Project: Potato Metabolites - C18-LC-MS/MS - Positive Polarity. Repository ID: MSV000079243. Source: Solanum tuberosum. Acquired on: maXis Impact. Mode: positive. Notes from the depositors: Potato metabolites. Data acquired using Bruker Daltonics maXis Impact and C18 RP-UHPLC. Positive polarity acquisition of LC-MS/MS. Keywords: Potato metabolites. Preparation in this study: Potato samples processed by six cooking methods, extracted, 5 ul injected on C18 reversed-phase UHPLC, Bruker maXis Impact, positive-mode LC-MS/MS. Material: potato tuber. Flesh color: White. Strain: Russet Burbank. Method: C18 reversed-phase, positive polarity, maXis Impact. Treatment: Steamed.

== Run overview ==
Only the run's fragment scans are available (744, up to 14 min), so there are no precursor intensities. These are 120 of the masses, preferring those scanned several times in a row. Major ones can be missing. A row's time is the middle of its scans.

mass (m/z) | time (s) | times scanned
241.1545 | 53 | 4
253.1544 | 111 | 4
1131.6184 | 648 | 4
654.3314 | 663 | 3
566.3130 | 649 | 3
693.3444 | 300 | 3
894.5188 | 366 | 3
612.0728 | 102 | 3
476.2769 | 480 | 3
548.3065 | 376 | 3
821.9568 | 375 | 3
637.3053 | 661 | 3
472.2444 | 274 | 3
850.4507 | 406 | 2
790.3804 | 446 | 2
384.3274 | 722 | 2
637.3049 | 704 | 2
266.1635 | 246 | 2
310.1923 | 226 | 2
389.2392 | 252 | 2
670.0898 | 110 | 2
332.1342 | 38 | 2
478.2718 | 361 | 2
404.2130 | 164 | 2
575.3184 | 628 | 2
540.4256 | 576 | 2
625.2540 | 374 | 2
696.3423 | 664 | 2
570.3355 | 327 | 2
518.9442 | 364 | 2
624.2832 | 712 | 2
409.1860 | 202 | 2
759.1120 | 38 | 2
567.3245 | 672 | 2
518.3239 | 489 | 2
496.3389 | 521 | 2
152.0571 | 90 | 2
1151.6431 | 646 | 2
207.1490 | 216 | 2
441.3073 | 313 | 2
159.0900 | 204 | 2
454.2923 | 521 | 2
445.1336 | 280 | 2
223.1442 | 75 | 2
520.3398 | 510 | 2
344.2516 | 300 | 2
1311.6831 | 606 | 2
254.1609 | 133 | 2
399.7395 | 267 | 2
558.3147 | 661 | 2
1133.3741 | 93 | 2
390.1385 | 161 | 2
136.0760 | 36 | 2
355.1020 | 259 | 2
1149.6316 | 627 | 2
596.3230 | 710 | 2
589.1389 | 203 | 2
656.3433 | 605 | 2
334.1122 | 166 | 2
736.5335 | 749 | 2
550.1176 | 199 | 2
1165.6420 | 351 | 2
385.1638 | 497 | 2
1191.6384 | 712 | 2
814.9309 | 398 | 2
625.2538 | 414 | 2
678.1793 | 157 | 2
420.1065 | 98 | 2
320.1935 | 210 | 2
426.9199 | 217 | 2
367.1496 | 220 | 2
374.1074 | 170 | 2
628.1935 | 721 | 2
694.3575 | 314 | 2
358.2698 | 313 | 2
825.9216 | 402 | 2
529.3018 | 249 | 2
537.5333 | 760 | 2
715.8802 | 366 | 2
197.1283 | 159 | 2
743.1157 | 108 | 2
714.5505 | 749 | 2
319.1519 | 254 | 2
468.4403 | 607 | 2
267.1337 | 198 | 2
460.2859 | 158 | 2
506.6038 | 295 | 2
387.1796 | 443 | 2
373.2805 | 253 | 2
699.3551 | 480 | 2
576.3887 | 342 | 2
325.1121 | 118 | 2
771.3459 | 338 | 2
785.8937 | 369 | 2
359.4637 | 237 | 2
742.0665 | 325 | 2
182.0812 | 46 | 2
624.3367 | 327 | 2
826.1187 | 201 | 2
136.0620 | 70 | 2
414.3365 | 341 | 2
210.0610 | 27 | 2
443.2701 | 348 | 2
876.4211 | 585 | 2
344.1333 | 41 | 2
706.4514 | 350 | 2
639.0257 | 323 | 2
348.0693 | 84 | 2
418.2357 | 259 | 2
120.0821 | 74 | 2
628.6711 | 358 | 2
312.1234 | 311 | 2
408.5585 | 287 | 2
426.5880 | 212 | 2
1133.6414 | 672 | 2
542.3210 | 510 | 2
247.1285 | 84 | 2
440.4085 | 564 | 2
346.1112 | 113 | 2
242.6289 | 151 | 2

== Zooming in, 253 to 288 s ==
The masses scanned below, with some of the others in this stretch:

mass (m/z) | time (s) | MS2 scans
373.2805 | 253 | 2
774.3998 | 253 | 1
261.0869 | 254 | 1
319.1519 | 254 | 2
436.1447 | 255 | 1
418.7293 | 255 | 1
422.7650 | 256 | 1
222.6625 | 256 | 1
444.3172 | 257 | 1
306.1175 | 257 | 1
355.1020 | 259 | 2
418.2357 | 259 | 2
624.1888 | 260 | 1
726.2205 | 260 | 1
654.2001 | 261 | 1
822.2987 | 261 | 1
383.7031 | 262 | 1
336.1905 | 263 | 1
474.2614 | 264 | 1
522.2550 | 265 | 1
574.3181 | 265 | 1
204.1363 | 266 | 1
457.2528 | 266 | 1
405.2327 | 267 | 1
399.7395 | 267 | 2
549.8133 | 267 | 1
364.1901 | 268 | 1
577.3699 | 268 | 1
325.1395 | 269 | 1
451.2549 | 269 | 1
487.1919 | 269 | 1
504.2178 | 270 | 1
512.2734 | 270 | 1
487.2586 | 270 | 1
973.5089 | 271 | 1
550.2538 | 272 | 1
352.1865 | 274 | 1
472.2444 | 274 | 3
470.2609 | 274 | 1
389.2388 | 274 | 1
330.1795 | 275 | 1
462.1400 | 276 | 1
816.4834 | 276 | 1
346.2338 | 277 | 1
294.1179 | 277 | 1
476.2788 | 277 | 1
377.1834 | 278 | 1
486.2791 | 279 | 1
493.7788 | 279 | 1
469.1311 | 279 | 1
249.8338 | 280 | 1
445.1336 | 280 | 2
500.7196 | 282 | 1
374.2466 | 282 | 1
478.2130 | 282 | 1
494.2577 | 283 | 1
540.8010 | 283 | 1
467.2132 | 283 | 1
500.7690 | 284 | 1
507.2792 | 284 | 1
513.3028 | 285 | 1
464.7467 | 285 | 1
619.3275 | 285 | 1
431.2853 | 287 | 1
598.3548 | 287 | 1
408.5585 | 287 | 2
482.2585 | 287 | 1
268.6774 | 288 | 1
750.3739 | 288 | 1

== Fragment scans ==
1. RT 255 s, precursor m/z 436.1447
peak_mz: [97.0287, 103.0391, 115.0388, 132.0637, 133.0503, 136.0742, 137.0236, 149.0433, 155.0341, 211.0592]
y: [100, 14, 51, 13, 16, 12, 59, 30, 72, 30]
Ion C17H26NO12+, likely [M+NH4]+ of C17H22O12; structure open. (p = 0.97).
Assigned peaks:
- 97.0287 = C5H5O2+
- 103.0391 = C4H7O3+
- 115.0388 = C5H7O3+
- 133.0503 = C5H9O4+
- 137.0236 = C7H5O3+
- 155.0341 = C7H7O4+
- 211.0592 = C10H11O5+

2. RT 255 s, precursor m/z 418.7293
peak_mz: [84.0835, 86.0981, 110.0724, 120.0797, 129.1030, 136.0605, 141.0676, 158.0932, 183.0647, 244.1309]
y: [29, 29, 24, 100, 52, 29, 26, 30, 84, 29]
Unknown.

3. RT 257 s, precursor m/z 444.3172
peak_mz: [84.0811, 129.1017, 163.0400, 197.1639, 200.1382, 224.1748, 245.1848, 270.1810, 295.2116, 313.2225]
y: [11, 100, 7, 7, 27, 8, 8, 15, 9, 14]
Ion C21H42N5O5+, likely [M+H]+ of C21H41N5O5; structure open. (p = 0.96).
Assigned peaks:
- 84.0811 = C5H10N+
- 197.1639 = C11H21N2O+
- 200.1382 = C9H18N3O2+
- 224.1748 = C12H22N3O+
- 245.1848 = C12H25N2O3+
- 270.1810 = C13H24N3O3+
- 295.2116 = C15H27N4O2+
- 313.2225 = C15H29N4O3+

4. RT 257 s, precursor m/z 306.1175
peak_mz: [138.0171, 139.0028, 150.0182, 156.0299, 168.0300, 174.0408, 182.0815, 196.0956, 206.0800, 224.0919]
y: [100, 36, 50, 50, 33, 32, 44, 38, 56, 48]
Ion C12H20NO8+, likely [M+H]+ of C12H19NO8; structure open. (p = 0.93). Likely class: Carboxylic acids and derivatives.
Possible structures for C12H19NO8 [M+H]+ (probability):
- 0.06 CC(C)CC(NC(=O)C(O)(CC(=O)O)CC(=O)O)C(=O)O (in silico)
- 0.04 CCC(C)C(NC(=O)C(O)(CC(=O)O)CC(=O)O)C(=O)O (in silico)
- 0.90 not listed
Assigned peaks:
- 150.0182 = C7H4NO3+
- 156.0299 = C6H6NO4+
- 168.0300 = C7H6NO4+
- 182.0815 = C9H12NO3+
- 196.0956 = C10H14NO3+
- 206.0800 = C11H12NO3+
- 224.0919 = C11H14NO4+

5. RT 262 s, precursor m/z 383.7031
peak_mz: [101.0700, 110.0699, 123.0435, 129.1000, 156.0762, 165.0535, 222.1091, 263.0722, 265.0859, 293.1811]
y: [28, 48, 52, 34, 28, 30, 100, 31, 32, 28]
Fragments with one fitting formula: 156.0762 C6H10N3O2+, 101.0700 C4H9N2O+.

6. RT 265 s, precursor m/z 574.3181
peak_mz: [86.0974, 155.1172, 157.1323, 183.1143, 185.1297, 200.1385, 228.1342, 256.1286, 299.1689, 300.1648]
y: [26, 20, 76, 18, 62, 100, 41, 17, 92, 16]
Ion C24H44N7O9+, likely [M+H]+ of C24H43N7O9; structure open. (p = 0.94).
Assigned peaks:
- 155.1172 = C8H15N2O+
- 200.1385 = C9H18N3O2+
- 228.1342 = C10H18N3O3+
- 256.1286 = C11H18N3O4+

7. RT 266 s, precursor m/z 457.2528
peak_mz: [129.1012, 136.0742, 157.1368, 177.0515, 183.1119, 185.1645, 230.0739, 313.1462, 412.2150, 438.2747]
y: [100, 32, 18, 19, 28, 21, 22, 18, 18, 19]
Unknown.

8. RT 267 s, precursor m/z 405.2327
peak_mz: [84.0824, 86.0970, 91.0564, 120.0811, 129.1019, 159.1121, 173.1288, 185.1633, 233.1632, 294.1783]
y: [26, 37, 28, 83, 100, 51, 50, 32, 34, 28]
Best ion formula, uncertain: C17H33N4O7+. A better scan would help confirm this. (p = 0.54).
Assigned peaks:
- 86.0970 = C5H12N+
- 120.0811 = C8H10N+
- 159.1121 = C7H15N2O2+
- 173.1288 = C8H17N2O2+

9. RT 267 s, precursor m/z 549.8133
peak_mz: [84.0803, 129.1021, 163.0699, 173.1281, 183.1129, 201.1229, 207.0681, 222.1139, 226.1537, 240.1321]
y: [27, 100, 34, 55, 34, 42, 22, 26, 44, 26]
Fragments with one fitting formula: 84.0803 C5H10N+. Often a marker: 84.0803 (lysine or pipecolate immonium); isomers are possible.

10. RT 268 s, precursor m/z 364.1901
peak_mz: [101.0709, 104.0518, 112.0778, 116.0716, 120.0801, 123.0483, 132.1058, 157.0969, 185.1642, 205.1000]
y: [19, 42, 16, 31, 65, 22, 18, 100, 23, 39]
Best ion formula, uncertain: C15H30N3O5S+. (p = 0.58). Likely class: Carboxylic acids and derivatives.
Possible structures for C15H29N3O5S [M+H]+ (probability):
- 0.14 Thr-Met-Ile, CCC(C)C(NC(=O)C(CCSC)NC(=O)C(N)C(C)O)C(=O)O
- 0.08 Thr-Met-Leu, CSCCC(NC(=O)C(N)C(C)O)C(=O)NC(CC(C)C)C(=O)O
- 0.05 Met-Thr-Leu, CSCCC(N)C(=O)NC(C(=O)NC(CC(C)C)C(=O)O)C(C)O
- 0.73 not listed
Assigned peaks:
- 101.0709 = C4H9N2O+
- 104.0518 = C4H10NS+
- 120.0801 = C8H10N+
- 123.0483 = C4H11O2S+
- 157.0969 = C7H13N2O2+
- 185.1642 = C10H21N2O+
- 205.1000 = C8H17N2O2S+

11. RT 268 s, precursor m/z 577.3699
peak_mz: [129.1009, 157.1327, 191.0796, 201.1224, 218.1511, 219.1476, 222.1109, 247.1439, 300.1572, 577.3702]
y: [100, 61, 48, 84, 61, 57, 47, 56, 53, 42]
Ion C29H49N6O6+, likely [M+H]+ of C29H48N6O6; structure open. A better scan would help confirm this. (p = 0.77).
Assigned peaks:
- 157.1327 = C8H17N2O+
- 201.1224 = C9H17N2O3+
- 247.1439 = C14H19N2O2+
- 577.3702 = precursor

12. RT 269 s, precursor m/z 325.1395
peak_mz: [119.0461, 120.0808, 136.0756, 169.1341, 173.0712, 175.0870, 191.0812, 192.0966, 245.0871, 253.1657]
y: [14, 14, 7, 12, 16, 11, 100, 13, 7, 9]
Best ion formula, uncertain: C15H21N2O6+. (p = 0.53).
Possible structures for C15H20N2O6 [M+H]+ (probability):
- 0.11 Cc1cc2[nH]c(=O)c(=O)n(C(O)C(O)C(O)CCO)c2cc1C (in silico)
- 0.06 Quinoxalinedione + 2Methyl +, Cc1cc2[nH]c(=O)c(=O)n(CC(O)C(O)C(O)CO)c2cc1C
- 0.83 not listed
Assigned peaks:
- 120.0808 = C8H10N+
- 136.0756 = C8H10NO+
- 169.1341 = C9H17N2O+
- 173.0712 = C10H9N2O+
- 175.0870 = C10H11N2O+
- 191.0812 = C10H11N2O2+

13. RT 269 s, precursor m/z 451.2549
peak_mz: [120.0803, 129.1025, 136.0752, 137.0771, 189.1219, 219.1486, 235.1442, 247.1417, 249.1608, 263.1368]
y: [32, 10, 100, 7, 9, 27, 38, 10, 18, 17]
Ion C22H35N4O6+, likely [M+H]+ of C22H34N4O6; structure open. (p = 0.90). Likely class: Polypeptides. A better scan would help confirm this.
Assigned peaks:
- 120.0803 = C8H10N+
- 136.0752 = C8H10NO+
- 219.1486 = C13H19N2O+
- 235.1442 = C13H19N2O2+
- 249.1608 = C14H21N2O2+

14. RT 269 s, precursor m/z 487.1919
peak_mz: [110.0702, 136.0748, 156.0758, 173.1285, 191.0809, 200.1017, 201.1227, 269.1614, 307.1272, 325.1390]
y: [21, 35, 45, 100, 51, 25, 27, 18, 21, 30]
Ion C21H31N2O11+, likely [M+H]+ of C21H30N2O11; structure open. A better scan would help confirm this. (p = 0.78).
Assigned peaks:
- 136.0748 = C8H10NO+
- 173.1285 = C8H17N2O2+
- 191.0809 = C10H11N2O2+
- 201.1227 = C9H17N2O3+
- 269.1614 = C14H23NO4+•
- 307.1272 = C15H19N2O5+
- 325.1390 = C15H21N2O6+

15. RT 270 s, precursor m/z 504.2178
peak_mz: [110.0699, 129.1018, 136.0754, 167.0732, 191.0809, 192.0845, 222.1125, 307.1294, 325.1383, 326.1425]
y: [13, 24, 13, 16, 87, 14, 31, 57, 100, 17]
Comes out with scan 14, and together they fit one molecule, C21H30N2O11, as [M+H]+ there and [M+NH4]+ here. That would make the ion C21H34N3O11+.
Assigned peaks:
- 136.0754 = C8H10NO+
- 167.0732 = C12H9N+•
- 191.0809 = C10H11N2O2+
- 222.1125 = C12H16NO3+
- 307.1294 = C15H19N2O5+
- 325.1383 = C15H21N2O6+

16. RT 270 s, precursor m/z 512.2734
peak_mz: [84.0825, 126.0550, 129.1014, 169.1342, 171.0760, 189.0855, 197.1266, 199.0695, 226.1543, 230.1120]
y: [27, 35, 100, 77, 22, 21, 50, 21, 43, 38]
Fragments with one fitting formula: 171.0760 C7H11N2O3+, 169.1342 C9H17N2O+, 126.0550 C6H8NO2+.

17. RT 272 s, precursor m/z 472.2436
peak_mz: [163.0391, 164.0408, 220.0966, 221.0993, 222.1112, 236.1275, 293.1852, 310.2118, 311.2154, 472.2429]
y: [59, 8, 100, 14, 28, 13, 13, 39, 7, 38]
[M+H]+ of C25H33N3O6; best candidate, uncertain: O=C(C=Cc1ccc(O)c(O)c1)NCCCNCCCCNC(=O)CCc1ccc(O)c(O)c1. (p = 0.63).
Possible structures for C25H33N3O6 [M+H]+ (probability):
- 0.63 O=C(C=Cc1ccc(O)c(O)c1)NCCCNCCCCNC(=O)CCc1ccc(O)c(O)c1
- 0.37 not listed
Assigned peaks:
- 163.0391 = C9H7O3+
- 220.0966 = C12H14NO3+
- 222.1112 = C12H16NO3+
- 236.1275 = C13H18NO3+
- 293.1852 = C16H25N2O3+
- 310.2118 = C16H28N3O3+
- 472.2429 = precursor

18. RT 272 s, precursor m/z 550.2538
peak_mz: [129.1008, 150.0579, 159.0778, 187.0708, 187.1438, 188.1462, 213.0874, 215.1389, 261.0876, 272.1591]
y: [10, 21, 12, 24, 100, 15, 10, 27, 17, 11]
Ion C22H40N5O9S+, likely [M+H]+ of C22H39N5O9S; structure open. (p = 0.96).
Assigned peaks:
- 150.0579 = C5H12NO2S+
- 187.0708 = C7H11N2O4+
- 187.1438 = C9H19N2O2+
- 213.0874 = C9H13N2O4+
- 215.1389 = C10H19N2O3+

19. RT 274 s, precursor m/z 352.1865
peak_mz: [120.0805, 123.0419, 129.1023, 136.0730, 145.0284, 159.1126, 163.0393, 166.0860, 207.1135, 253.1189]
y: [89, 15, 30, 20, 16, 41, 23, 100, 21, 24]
[M+H]+ of C17H25N3O5; a weak lead is Val-Ser-Phe, CC(C)C(N)C(=O)NC(CO)C(=O)NC(Cc1ccccc1)C(=O)O or something close to it. (p = 0.51). Likely class: Polypeptides.
Assigned peaks:
- 120.0805 = C8H10N+
- 123.0419 = C5H5N3O+•
- 145.0284 = C9H5O2+
- 159.1126 = C7H15N2O2+
- 163.0393 = C9H7O3+
- 166.0860 = C9H12NO2+
- 207.1135 = C11H15N2O2+
- 253.1189 = C12H17N2O4+ (loss of C5H9NO)

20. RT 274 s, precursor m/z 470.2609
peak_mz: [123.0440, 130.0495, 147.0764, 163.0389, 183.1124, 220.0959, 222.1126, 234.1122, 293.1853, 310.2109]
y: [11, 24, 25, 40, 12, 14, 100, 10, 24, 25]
Fragments with one fitting formula: 147.0764 C5H11N2O3+, 130.0495 C5H8NO3+.

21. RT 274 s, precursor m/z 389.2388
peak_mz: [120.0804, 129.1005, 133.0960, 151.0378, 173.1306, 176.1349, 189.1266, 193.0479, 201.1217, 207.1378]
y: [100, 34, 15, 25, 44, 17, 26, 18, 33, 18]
Best ion formula, uncertain: C17H33N4O6+. The call may need more than this one scan. (p = 0.60).
Assigned peaks:
- 120.0804 = C8H10N+
- 151.0378 = C6H5N3O2+•
- 189.1266 = C13H17O+
- 193.0479 = C8H7N3O3+•
- 207.1378 = C13H19O2+

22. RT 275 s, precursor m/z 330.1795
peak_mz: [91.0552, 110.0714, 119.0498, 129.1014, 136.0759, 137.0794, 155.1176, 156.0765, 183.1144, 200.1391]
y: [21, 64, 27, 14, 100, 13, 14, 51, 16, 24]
Fragments with one fitting formula: 156.0765 C6H10N3O2+, 136.0759 C8H10NO+. Often a marker: 136.0759 (tyrosine immonium); isomers are possible.

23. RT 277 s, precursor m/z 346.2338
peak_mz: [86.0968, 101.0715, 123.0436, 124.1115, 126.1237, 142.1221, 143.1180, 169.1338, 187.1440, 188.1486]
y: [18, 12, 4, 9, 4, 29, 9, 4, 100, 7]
Ion C16H32N3O5+, likely [M+H]+ of C16H31N3O5; structure open. (p = 0.98). Likely class: Polypeptides.
Possible structures for C16H31N3O5 [M+H]+ (probability):
- 0.10 Thr-Ile-Leu, CCC(C)C(NC(=O)C(N)C(C)O)C(=O)NC(CC(C)C)C(=O)O
- 0.08 Thr-Ile-Ile, CCC(C)C(NC(=O)C(NC(=O)C(N)C(C)O)C(C)CC)C(=O)O
- 0.05 Thr-Leu-Ile, CCC(C)C(NC(=O)C(CC(C)C)NC(=O)C(N)C(C)O)C(=O)O
- 0.04 Thr-Leu-Leu, CC(C)CC(NC(=O)C(CC(C)C)NC(=O)C(N)C(C)O)C(=O)O
- 0.73 not listed
Assigned peaks:
- 86.0968 = C5H12N+
- 101.0715 = C4H9N2O+
- 123.0436 = C7H7O2+
- 124.1115 = C8H14N+
- 142.1221 = C8H16NO+
- 143.1180 = C7H15N2O+
- 187.1440 = C9H19N2O2+

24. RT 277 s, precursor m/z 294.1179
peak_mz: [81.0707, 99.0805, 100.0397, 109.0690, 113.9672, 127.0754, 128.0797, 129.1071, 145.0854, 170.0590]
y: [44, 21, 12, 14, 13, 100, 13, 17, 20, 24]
Ranked ion formulas (unconfirmed): C11H20NO8+ 0.43. Fragments with one fitting formula: 127.0754 C7H11O2+, 100.0397 C4H6NO2+, 81.0707 C6H9+.

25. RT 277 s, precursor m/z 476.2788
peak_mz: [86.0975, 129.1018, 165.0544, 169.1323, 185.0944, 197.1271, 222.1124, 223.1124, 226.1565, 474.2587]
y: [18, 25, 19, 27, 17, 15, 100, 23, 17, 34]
No annotation.

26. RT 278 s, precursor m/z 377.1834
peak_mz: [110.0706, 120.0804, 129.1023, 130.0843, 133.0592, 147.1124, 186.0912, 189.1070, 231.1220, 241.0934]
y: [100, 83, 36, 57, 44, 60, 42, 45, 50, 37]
Fragments with one fitting formula: 147.1124 C6H15N2O2+, 120.0804 C8H10N+, 110.0706 C5H8N3+. Often a marker: 120.0804 (phenylalanine immonium), 110.0706 (histidine immonium); isomers are possible.

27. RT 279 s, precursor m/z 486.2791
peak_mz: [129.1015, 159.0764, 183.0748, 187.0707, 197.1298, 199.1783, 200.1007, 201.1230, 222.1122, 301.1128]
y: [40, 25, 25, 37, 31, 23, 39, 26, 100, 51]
Fragments with one fitting formula: 159.0764 C6H11N2O3+.

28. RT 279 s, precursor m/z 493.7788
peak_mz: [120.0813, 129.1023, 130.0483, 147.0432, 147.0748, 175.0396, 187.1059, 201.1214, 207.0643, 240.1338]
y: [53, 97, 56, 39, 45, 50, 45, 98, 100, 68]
Fragments with one fitting formula: 120.0813 C8H10N+. Often a marker: 120.0813 (phenylalanine immonium); isomers are possible.

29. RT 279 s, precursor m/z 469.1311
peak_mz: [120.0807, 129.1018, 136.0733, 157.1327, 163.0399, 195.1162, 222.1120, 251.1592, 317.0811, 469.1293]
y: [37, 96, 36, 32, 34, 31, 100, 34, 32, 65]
Fragments with one fitting formula: 120.0807 C8H10N+. Often a marker: 120.0807 (phenylalanine immonium); isomers are possible.

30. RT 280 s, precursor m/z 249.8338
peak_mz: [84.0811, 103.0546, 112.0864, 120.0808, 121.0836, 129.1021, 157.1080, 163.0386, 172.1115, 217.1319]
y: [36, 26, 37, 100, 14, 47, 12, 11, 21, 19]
No confident match or formula.

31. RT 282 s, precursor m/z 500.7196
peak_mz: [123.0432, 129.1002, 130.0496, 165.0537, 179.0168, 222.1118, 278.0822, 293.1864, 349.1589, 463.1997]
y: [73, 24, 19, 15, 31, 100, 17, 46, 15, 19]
Fragments with one fitting formula: 130.0496 C5H8NO3+.

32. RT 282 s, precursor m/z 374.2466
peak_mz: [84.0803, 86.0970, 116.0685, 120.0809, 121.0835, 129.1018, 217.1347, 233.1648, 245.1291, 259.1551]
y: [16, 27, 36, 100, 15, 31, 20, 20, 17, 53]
Fragments with one fitting formula: 120.0809 C8H10N+, 86.0970 C5H12N+, 84.0803 C5H10N+. Often a marker: 120.0809 (phenylalanine immonium), 86.0970 (leucine or isoleucine immonium), 84.0803 (lysine or pipecolate immonium); isomers are possible.

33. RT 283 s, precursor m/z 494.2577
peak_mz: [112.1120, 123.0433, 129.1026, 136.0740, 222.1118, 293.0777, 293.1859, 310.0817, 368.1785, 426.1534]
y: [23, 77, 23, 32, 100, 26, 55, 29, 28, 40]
Fragments with one fitting formula: 112.1120 C7H14N+.

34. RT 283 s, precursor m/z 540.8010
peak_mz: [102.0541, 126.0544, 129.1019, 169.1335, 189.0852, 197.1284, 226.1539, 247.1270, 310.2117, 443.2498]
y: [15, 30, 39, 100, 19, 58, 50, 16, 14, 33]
Fragments with one fitting formula: 102.0541 C4H8NO2+.

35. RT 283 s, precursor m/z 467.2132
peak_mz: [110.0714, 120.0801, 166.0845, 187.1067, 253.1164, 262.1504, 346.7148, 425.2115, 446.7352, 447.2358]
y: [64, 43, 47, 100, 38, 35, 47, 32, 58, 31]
Ion C21H31N4O8+, likely [M+H]+ of C21H30N4O8; structure open. (p = 0.89). Likely class: Polypeptides. A better scan would help confirm this.
Possible structures for C21H30N4O8 [M+H]+ (probability):
- 0.13 CC(C)C(NC(=O)C(N)CC(=O)O)C(=O)NC(CO)C(=O)NC(Cc1ccccc1)C(=O)O (in silico)
- 0.87 not listed
Assigned peaks:
- 110.0714 = C5H8N3+
- 120.0801 = C8H10N+
- 166.0845 = C7H10N4O+•
- 187.1067 = C8H15N2O3+

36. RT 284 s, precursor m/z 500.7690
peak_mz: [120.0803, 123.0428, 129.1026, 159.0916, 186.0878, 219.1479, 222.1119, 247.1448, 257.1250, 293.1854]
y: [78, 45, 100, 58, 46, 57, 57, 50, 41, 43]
Fragments with one fitting formula: 159.0916 C10H11N2+, 120.0803 C8H10N+. Often a marker: 159.0916 (tryptophan immonium), 120.0803 (phenylalanine immonium); isomers are possible.

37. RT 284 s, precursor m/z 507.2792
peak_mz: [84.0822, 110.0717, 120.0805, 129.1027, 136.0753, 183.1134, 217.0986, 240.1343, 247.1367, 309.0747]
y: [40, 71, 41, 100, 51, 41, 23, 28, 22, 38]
Fragments with one fitting formula: 120.0805 C8H10N+. Often a marker: 120.0805 (phenylalanine immonium); isomers are possible.

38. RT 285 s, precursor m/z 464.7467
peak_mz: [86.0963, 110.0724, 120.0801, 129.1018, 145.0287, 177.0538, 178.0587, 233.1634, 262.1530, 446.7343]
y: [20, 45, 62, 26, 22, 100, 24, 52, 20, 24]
Mass differences fit H2O to 446.7343. Fragments with one fitting formula: 120.0801 C8H10N+, 86.0963 C5H12N+. Often a marker: 120.0801 (phenylalanine immonium), 86.0963 (leucine or isoleucine immonium); isomers are possible.

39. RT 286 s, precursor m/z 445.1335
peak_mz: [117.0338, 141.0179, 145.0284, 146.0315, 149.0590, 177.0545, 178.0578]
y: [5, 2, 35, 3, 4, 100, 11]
Ion C19H25O12+, likely [M+H]+ of C19H24O12; structure open. (p = 0.99).
Assigned peaks:
- 117.0338 = C8H5O+
- 145.0284 = C9H5O2+
- 177.0545 = C10H9O3+

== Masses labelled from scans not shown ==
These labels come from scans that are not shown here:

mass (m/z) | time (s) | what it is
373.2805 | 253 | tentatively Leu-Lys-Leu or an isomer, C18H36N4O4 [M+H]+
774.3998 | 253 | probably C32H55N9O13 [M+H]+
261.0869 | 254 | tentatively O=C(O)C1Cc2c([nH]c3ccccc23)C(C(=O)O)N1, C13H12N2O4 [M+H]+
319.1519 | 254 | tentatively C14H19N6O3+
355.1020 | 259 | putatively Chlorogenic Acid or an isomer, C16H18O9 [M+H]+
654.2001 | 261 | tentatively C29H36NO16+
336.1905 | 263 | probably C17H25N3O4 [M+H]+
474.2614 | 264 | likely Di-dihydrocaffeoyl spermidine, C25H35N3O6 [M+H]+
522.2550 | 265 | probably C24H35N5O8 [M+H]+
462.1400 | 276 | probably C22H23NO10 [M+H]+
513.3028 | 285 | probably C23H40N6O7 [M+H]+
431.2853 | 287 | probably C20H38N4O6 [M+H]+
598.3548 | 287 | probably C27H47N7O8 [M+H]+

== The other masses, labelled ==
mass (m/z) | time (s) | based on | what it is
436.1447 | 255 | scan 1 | probably C17H22O12 [M+NH4]+
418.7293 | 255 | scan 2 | unknown
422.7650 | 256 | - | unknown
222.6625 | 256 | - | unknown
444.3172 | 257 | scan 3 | probably C21H41N5O5 [M+H]+
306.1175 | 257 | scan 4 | probably C12H19NO8 [M+H]+
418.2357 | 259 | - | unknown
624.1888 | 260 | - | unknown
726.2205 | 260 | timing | probably [2M+NH4]+ of the molecule that gives 355.1020 (putatively Chlorogenic Acid or an isomer)
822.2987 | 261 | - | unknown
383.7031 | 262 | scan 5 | unknown
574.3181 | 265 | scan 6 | probably C24H43N7O9 [M+H]+
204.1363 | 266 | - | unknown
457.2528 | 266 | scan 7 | unknown
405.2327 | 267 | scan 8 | tentatively C17H33N4O7+
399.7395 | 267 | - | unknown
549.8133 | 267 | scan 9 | unknown
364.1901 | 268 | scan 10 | tentatively C15H30N3O5S+
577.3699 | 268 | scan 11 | probably C29H48N6O6 [M+H]+
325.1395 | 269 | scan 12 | tentatively C15H21N2O6+
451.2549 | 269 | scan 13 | probably C22H34N4O6 [M+H]+
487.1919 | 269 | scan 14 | probably C21H30N2O11 [M+H]+
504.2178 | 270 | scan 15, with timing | probably [M+NH4]+ of the molecule that gives 487.1919 (C21H30N2O11)
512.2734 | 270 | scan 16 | unknown
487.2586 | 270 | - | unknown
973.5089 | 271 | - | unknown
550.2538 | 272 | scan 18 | probably C22H39N5O9S [M+H]+
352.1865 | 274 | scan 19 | tentatively Val-Ser-Phe or an isomer, C17H25N3O5 [M+H]+
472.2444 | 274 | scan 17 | tentatively O=C(C=Cc1ccc(O)c(O)c1)NCCCNCCCCNC(=O)CCc1ccc(O)c(O)c1, C25H33N3O6 [M+H]+
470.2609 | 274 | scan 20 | unknown
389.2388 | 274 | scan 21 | tentatively C17H33N4O6+
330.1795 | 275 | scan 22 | unknown
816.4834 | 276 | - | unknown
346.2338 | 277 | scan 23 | probably C16H31N3O5 [M+H]+
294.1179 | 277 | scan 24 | unknown
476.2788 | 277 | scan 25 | unknown
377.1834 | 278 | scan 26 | unknown
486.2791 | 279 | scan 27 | unknown
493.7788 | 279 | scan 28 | unknown
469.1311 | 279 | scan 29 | unknown
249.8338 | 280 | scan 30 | unknown
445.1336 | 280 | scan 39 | probably C19H24O12 [M+H]+
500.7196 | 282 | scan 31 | unknown
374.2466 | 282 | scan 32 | unknown
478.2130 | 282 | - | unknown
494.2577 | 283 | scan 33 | unknown
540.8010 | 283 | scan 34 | unknown
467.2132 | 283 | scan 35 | probably C21H30N4O8 [M+H]+
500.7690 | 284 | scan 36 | unknown
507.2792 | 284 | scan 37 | unknown
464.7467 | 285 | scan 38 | unknown
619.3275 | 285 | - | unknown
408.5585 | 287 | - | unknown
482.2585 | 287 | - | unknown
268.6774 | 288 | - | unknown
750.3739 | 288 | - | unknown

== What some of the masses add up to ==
- At 259 s, 2 masses probably come from one molecule, putatively Chlorogenic Acid or an isomer (C16H18O9): 355.1020 [M+H]+ and 726.2205 [2M+NH4]+.
- At 269 s, 2 masses probably come from one molecule, C21H30N2O11: 487.1919 [M+H]+ and 504.2178 [M+NH4]+.